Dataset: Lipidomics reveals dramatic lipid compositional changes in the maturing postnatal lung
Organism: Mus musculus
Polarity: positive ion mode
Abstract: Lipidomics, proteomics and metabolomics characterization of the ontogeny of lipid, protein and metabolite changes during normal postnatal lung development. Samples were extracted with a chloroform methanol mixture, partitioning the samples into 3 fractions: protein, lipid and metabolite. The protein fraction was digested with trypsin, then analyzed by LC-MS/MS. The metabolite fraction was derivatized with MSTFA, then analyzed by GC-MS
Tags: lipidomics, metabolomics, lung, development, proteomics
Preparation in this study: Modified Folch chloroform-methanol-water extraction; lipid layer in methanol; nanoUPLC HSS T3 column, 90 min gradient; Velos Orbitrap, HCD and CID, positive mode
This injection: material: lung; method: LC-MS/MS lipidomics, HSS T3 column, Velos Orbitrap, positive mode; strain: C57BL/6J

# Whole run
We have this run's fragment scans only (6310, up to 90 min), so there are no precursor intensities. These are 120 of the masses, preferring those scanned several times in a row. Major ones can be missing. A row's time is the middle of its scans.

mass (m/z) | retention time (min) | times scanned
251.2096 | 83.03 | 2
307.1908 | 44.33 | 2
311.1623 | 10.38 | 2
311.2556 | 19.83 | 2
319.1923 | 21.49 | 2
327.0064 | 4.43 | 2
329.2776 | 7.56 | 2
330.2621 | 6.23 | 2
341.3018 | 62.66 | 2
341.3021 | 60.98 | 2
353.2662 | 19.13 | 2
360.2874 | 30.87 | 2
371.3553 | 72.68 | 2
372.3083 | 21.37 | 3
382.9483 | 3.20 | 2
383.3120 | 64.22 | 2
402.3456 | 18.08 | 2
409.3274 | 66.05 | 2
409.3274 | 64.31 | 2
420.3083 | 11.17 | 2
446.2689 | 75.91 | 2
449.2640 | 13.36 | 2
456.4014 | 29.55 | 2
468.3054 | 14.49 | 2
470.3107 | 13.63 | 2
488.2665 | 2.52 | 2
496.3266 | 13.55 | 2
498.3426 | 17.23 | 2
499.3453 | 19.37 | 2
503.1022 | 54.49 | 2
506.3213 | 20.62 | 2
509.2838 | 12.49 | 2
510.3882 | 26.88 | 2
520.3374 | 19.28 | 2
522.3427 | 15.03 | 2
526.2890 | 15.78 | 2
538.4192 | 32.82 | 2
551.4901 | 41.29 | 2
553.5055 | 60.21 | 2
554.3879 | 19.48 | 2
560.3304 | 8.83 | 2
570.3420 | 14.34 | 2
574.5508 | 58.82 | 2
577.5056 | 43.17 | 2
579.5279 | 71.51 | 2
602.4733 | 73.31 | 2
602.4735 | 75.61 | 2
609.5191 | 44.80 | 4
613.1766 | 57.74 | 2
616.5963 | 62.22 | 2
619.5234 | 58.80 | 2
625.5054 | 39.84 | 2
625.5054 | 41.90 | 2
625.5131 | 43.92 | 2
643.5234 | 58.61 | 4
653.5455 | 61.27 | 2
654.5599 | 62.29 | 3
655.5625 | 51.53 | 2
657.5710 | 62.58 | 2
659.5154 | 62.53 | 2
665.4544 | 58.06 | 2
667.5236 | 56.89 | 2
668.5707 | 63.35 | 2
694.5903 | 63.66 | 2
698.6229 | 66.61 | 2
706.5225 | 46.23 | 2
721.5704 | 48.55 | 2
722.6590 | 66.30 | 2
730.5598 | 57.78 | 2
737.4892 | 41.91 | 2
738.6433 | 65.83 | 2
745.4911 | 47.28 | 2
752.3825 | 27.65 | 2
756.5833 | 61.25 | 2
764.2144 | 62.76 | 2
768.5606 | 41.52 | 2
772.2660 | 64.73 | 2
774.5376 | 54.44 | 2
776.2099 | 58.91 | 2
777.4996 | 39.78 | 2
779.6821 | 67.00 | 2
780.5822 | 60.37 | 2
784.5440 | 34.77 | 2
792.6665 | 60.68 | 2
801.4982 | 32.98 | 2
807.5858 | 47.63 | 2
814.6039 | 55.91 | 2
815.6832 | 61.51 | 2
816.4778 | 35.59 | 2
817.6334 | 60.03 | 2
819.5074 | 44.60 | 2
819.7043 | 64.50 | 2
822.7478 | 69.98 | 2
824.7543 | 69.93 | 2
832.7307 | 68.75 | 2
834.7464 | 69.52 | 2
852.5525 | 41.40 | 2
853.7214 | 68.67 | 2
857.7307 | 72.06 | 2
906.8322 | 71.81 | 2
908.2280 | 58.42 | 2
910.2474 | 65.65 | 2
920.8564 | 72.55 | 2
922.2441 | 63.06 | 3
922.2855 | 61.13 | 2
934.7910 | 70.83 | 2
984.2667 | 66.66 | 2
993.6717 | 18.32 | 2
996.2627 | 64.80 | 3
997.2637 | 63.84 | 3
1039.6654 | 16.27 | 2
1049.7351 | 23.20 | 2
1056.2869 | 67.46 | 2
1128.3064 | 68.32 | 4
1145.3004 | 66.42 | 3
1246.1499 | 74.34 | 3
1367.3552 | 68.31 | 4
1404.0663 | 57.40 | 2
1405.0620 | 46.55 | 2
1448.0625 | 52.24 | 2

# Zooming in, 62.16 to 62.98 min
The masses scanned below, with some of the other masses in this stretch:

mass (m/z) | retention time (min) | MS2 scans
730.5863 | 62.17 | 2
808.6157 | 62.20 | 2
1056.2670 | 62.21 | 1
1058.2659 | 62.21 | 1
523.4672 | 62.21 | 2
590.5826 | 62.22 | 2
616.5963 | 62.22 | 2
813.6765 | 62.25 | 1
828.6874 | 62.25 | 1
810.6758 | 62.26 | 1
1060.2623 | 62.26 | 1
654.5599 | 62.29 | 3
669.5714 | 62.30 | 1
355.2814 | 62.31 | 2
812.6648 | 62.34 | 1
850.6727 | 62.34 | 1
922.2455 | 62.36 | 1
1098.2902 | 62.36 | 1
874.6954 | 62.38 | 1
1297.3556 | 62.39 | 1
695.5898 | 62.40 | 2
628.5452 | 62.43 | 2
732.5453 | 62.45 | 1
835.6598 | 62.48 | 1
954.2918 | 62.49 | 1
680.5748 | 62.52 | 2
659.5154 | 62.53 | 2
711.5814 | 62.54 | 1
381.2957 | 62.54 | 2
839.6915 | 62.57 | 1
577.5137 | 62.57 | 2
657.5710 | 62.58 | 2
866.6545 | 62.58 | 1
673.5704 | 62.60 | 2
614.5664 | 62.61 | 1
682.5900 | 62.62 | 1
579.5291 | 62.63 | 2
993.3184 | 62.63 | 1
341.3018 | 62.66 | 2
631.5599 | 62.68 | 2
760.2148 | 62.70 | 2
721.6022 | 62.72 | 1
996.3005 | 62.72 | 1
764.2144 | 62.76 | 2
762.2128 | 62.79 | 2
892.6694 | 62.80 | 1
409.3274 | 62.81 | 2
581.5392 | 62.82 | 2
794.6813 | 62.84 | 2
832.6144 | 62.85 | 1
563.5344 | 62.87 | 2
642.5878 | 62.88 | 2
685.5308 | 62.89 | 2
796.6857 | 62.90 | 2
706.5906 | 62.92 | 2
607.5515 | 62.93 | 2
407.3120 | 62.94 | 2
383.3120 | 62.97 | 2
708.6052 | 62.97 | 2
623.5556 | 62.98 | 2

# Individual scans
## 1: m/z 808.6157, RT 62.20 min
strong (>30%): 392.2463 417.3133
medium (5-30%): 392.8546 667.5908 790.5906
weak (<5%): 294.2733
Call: C47H87NO7P+; most likely C47H86NO7P as [M+H]+. No structure assigned. Estimated probability 0.91. Class: Glycerophospholipids. A better scan would help confirm this.
Assigned peaks:
- 417.3133 C30H41O+

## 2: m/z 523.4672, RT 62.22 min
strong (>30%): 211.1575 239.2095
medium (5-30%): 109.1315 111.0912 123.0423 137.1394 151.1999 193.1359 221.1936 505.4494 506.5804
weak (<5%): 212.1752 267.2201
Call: Ion formula C33H63O4+; adduct and structure open. A better scan would help confirm this.

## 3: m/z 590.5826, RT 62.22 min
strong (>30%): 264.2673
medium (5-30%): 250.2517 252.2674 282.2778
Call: Level 3: Cer 18:1;O2/21:0 | C39H77NO3 | [M+H-H2O]+.
Assigned peaks:
- 250.2517 C17H32N+
- 252.2674 C17H34N+
- 264.2673 C18H34N+
- 282.2778 C18H36NO+

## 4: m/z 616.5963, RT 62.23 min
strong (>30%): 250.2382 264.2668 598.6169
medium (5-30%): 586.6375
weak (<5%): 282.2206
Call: [M+H-H2O]+ of Cer 18:1;O2/23:1, C41H79NO3 (rule-based lipid annotation). Double-bond positions are not determined.
Assigned peaks:
- 264.2668 C18H34N+

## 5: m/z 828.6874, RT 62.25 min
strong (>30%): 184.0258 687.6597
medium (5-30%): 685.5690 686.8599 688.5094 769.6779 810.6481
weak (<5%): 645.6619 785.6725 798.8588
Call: Best ion formula, uncertain: C48H94NO9+. This ion alone may not settle the call. Estimated probability 0.58.
Assigned peaks:
- 687.6597 C46H87O3+ loss of C2H7NO6

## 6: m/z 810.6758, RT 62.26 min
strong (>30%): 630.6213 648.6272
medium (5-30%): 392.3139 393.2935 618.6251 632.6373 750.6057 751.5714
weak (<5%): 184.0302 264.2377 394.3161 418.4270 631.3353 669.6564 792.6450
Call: Best ion formula, uncertain: C48H92NO8+.

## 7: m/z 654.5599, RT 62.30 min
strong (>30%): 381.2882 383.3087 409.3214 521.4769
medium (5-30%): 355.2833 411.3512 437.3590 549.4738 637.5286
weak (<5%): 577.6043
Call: Best ion formula, uncertain: C39H76NO6+.

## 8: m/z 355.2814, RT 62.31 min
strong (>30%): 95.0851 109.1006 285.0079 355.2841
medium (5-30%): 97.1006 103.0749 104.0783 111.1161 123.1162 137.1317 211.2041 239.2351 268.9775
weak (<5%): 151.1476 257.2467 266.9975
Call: Best ion formula, uncertain: C21H39O4+. Estimated probability 0.56.
Assigned peaks:
- 95.0851 C7H11+
- 97.1006 C7H13+
- 103.0749 C5H11O2+
- 109.1006 C8H13+
- 111.1161 C8H15+
- 123.1162 C9H15+
- 137.1317 C10H17+
- 151.1476 C11H19+
- 211.2041 C14H27O+ loss of C7H12O3
- 239.2351 C16H31O+ loss of C5H8O3
- 355.2841 C21H39O4+ precursor

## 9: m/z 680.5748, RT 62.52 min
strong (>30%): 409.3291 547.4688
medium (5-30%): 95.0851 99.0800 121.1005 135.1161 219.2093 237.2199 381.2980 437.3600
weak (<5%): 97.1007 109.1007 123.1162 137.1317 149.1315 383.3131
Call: triacylglycerol; TG 38:2; C41H74O6; [M+NH4]+.
Assigned peaks:
- 95.0851 C7H11+
- 97.1007 C7H13+
- 99.0800 C6H11O+
- 109.1007 C8H13+
- 121.1005 C9H13+
- 123.1162 C9H15+
- 135.1161 C10H15+
- 219.2093 C16H27+
- 237.2199 C16H29O+
- 381.2980 C23H41O4+
- 383.3131 C23H43O4+
- 409.3291 C25H45O4+
- 437.3600 C27H49O4+
- 547.4688 C35H63O4+ loss of C6H15NO2

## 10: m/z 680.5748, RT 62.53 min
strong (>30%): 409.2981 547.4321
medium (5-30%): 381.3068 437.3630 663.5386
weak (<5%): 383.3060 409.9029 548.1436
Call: Ion formula C41H78NO6+; adduct and structure open. A better scan would help confirm this.

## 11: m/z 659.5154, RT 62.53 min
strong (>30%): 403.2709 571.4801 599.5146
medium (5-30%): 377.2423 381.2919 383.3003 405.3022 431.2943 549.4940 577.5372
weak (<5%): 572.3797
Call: Ion formula C39H72NaO6+; adduct and structure open. A better scan would help confirm this.

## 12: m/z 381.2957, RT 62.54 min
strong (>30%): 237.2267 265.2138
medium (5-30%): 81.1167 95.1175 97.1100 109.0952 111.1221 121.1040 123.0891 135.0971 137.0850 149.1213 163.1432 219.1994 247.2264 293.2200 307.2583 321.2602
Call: Ion formula C23H41O4+; adduct and structure open. A better scan would help confirm this. Some main peaks are unassigned, so the spectrum may be mixed.

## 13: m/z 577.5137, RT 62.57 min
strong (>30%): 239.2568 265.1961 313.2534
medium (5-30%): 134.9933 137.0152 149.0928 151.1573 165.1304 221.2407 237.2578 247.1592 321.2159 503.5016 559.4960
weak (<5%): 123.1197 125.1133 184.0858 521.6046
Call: Ion formula C37H69O4+; adduct and structure open. A better scan would help confirm this.

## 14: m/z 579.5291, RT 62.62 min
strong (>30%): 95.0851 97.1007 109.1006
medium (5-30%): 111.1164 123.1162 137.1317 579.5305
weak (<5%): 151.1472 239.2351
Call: Best ion formula, uncertain: C37H71O4+.
Assigned peaks:
- 95.0851 C7H11+
- 97.1007 C7H13+
- 109.1006 C8H13+
- 111.1164 C8H15+
- 123.1162 C9H15+
- 137.1317 C10H17+
- 579.5305 C37H71O4+ precursor

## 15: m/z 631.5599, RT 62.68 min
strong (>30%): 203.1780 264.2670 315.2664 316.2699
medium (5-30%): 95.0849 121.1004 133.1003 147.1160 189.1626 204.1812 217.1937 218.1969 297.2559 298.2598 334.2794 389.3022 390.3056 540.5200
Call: Ion formula C41H75O4+; adduct and structure open. Estimated probability 0.96. Class: Glycerolipids.
Assigned peaks:
- 95.0849 C7H11+
- 121.1004 C9H13+
- 133.1003 C10H13+
- 147.1160 C11H15+
- 189.1626 C14H21+
- 203.1780 C15H23+
- 217.1937 C16H25+
- 297.2559 C22H33+
- 315.2664 C22H35O+
- 389.3022 C25H41O3+

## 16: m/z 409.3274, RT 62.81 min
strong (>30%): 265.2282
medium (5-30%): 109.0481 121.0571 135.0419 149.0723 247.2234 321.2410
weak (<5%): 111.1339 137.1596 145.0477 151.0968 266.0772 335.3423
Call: Ion formula C25H45O4+; adduct and structure open. A better scan would help confirm this. Some main peaks are unassigned, so the spectrum may be mixed.

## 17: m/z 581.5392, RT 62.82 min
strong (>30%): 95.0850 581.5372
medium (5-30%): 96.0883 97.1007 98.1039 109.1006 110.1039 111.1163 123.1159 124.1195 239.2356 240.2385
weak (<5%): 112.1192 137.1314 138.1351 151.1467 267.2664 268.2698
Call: Small ions: 151.1467 C11H19+, 137.1314 C10H17+, 123.1159 C9H15+, 111.1163 C8H15+, 109.1006 C8H13+, 97.1007 C7H13+, 95.0850 C7H11+.

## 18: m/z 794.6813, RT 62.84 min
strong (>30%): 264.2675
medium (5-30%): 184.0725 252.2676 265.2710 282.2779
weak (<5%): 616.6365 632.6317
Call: C48H92NO7+; most likely C48H93NO8 as [M+H-H2O]+. No structure assigned. Estimated probability 0.99. Class: Sphingolipids.
Assigned peaks:
- 252.2676 C17H34N+
- 264.2675 C18H34N+
- 282.2779 C18H36NO+
- 616.6365 C42H82NO+ loss of C6H10O6

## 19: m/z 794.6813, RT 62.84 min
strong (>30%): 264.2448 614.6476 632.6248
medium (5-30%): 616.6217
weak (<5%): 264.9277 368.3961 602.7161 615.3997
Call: Ion formula C48H92NO7+; adduct and structure open. A better scan would help confirm this.

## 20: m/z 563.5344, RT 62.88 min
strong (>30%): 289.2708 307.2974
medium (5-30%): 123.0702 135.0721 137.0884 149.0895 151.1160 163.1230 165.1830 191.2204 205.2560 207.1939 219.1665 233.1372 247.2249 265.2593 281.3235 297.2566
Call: Best ion formula, uncertain: C37H71O3+. Estimated probability 0.53.
Assigned peaks:
- 247.2249 C14H31O3+
- 289.2708 C17H37O3+
- 297.2566 C22H33+
- 307.2974 C21H39O+

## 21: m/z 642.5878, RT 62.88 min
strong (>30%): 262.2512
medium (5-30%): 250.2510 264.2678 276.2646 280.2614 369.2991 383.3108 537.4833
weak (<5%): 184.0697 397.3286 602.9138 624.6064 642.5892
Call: Tentative formulas, best first: C41H76N3O2+, score 0.29.

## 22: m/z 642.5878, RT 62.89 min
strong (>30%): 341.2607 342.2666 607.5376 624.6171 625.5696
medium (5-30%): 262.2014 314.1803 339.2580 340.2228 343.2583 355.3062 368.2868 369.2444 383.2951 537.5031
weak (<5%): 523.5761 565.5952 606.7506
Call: Best ion formula, uncertain: C39H78NO5+. What was isolated is the M+2 isotope of that ion.

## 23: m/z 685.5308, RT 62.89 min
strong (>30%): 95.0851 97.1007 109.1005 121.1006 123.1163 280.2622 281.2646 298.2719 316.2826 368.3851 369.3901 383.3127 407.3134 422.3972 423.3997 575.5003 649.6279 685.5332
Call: Best ion formula, uncertain: C41H74NaO6+. A better scan would help confirm this. Estimated probability 0.72.
Assigned peaks:
- 95.0851 C7H11+
- 97.1007 C7H13+
- 109.1005 C8H13+
- 121.1006 C9H13+
- 123.1163 C9H15+
- 407.3134 C25H43O4+
- 685.5332 C41H74NaO6+ precursor

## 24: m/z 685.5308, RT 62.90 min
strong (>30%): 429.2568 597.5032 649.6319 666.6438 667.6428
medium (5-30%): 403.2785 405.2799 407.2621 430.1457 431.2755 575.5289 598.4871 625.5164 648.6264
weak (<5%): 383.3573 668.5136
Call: Best ion formula, uncertain: C41H74NaO6+. A better scan would help confirm this.

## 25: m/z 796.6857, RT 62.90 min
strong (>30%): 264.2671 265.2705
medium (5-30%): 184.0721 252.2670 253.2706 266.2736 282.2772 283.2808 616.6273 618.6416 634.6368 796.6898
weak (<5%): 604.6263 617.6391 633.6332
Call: Likely the lipid HexCer 42:1;O2 (C48H93NO8, [M+H-H2O]+). What was isolated is the M+2 isotope of that ion. Estimated probability 0.79.

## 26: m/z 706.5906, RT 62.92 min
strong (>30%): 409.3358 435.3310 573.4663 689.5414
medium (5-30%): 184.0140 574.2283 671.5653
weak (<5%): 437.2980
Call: Ion formula C43H80NO6+; adduct and structure open. A better scan would help confirm this. Some main peaks are unassigned, so the spectrum may be mixed.

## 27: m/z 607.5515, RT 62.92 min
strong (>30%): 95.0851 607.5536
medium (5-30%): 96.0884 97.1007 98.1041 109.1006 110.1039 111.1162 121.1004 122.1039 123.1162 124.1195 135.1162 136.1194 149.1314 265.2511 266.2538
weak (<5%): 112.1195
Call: Best ion formula, uncertain: C39H73O4+.

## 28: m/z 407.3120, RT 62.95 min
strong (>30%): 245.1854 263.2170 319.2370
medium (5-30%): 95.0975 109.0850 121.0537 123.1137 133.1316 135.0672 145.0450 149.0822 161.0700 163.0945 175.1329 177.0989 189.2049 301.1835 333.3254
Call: Ion formula C25H43O4+; adduct and structure open. A better scan would help confirm this. Some main peaks are unassigned, so the spectrum may be mixed.

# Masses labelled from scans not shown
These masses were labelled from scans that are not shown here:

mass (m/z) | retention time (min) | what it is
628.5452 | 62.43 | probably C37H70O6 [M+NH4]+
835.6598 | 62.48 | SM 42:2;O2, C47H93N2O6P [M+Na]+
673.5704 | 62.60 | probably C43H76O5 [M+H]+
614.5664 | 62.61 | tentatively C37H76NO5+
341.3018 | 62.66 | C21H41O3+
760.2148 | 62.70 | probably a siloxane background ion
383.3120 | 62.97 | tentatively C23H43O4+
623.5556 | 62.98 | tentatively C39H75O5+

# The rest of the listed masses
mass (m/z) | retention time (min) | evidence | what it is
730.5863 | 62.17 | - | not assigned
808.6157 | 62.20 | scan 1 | probably C47H86NO7P [M+H]+
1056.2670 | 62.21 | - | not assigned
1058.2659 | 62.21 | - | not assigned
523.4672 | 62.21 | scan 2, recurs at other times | probably C33H63O4+ (perhaps background, or a peak's tail)
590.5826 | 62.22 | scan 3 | Cer 18:1;O2/21:0, C39H77NO3 [M+H-H2O]+
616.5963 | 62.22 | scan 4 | Cer 18:1;O2/23:1, C41H79NO3 [M+H-H2O]+
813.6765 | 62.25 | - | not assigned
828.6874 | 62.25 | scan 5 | tentatively C48H94NO9+
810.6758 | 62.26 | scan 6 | tentatively C48H92NO8+
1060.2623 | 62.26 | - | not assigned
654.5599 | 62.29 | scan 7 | tentatively C39H76NO6+
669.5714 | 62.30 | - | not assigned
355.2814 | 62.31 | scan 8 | tentatively C21H39O4+
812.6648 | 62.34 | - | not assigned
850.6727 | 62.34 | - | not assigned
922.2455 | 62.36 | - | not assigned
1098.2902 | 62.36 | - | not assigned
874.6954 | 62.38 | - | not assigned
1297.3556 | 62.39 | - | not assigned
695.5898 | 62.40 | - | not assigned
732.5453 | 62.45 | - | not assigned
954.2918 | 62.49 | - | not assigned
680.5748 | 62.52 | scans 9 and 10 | TG 38:2, C41H74O6 [M+NH4]+
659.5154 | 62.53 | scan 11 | probably C39H72NaO6+
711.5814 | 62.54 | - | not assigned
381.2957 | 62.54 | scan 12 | probably C23H41O4+ (the spectrum may be mixed)
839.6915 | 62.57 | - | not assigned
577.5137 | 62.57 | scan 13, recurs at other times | probably C37H69O4+ (perhaps background, or a peak's tail)
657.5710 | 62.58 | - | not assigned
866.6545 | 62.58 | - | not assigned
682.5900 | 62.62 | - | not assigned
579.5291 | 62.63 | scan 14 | tentatively C37H71O4+
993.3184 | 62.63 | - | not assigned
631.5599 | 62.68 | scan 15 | C41H75O4+
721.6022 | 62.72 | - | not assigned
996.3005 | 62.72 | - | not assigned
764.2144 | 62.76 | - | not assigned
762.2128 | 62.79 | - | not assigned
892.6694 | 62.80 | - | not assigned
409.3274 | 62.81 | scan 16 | probably C25H45O4+ (the spectrum may be mixed)
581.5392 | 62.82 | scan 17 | not assigned
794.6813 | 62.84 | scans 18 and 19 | probably C48H93NO8 [M+H-H2O]+
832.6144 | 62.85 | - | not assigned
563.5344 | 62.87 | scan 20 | tentatively C37H71O3+
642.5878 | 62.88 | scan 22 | perhaps an isotope peak of C39H78NO5+
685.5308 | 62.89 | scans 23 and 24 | tentatively C41H74NaO6+
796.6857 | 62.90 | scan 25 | perhaps an isotope peak of C48H92NO7+
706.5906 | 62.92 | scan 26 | probably C43H80NO6+ (the spectrum may be mixed)
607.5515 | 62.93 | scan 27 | perhaps an isotope peak of C39H73O4+
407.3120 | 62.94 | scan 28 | probably C25H43O4+ (the spectrum may be mixed)
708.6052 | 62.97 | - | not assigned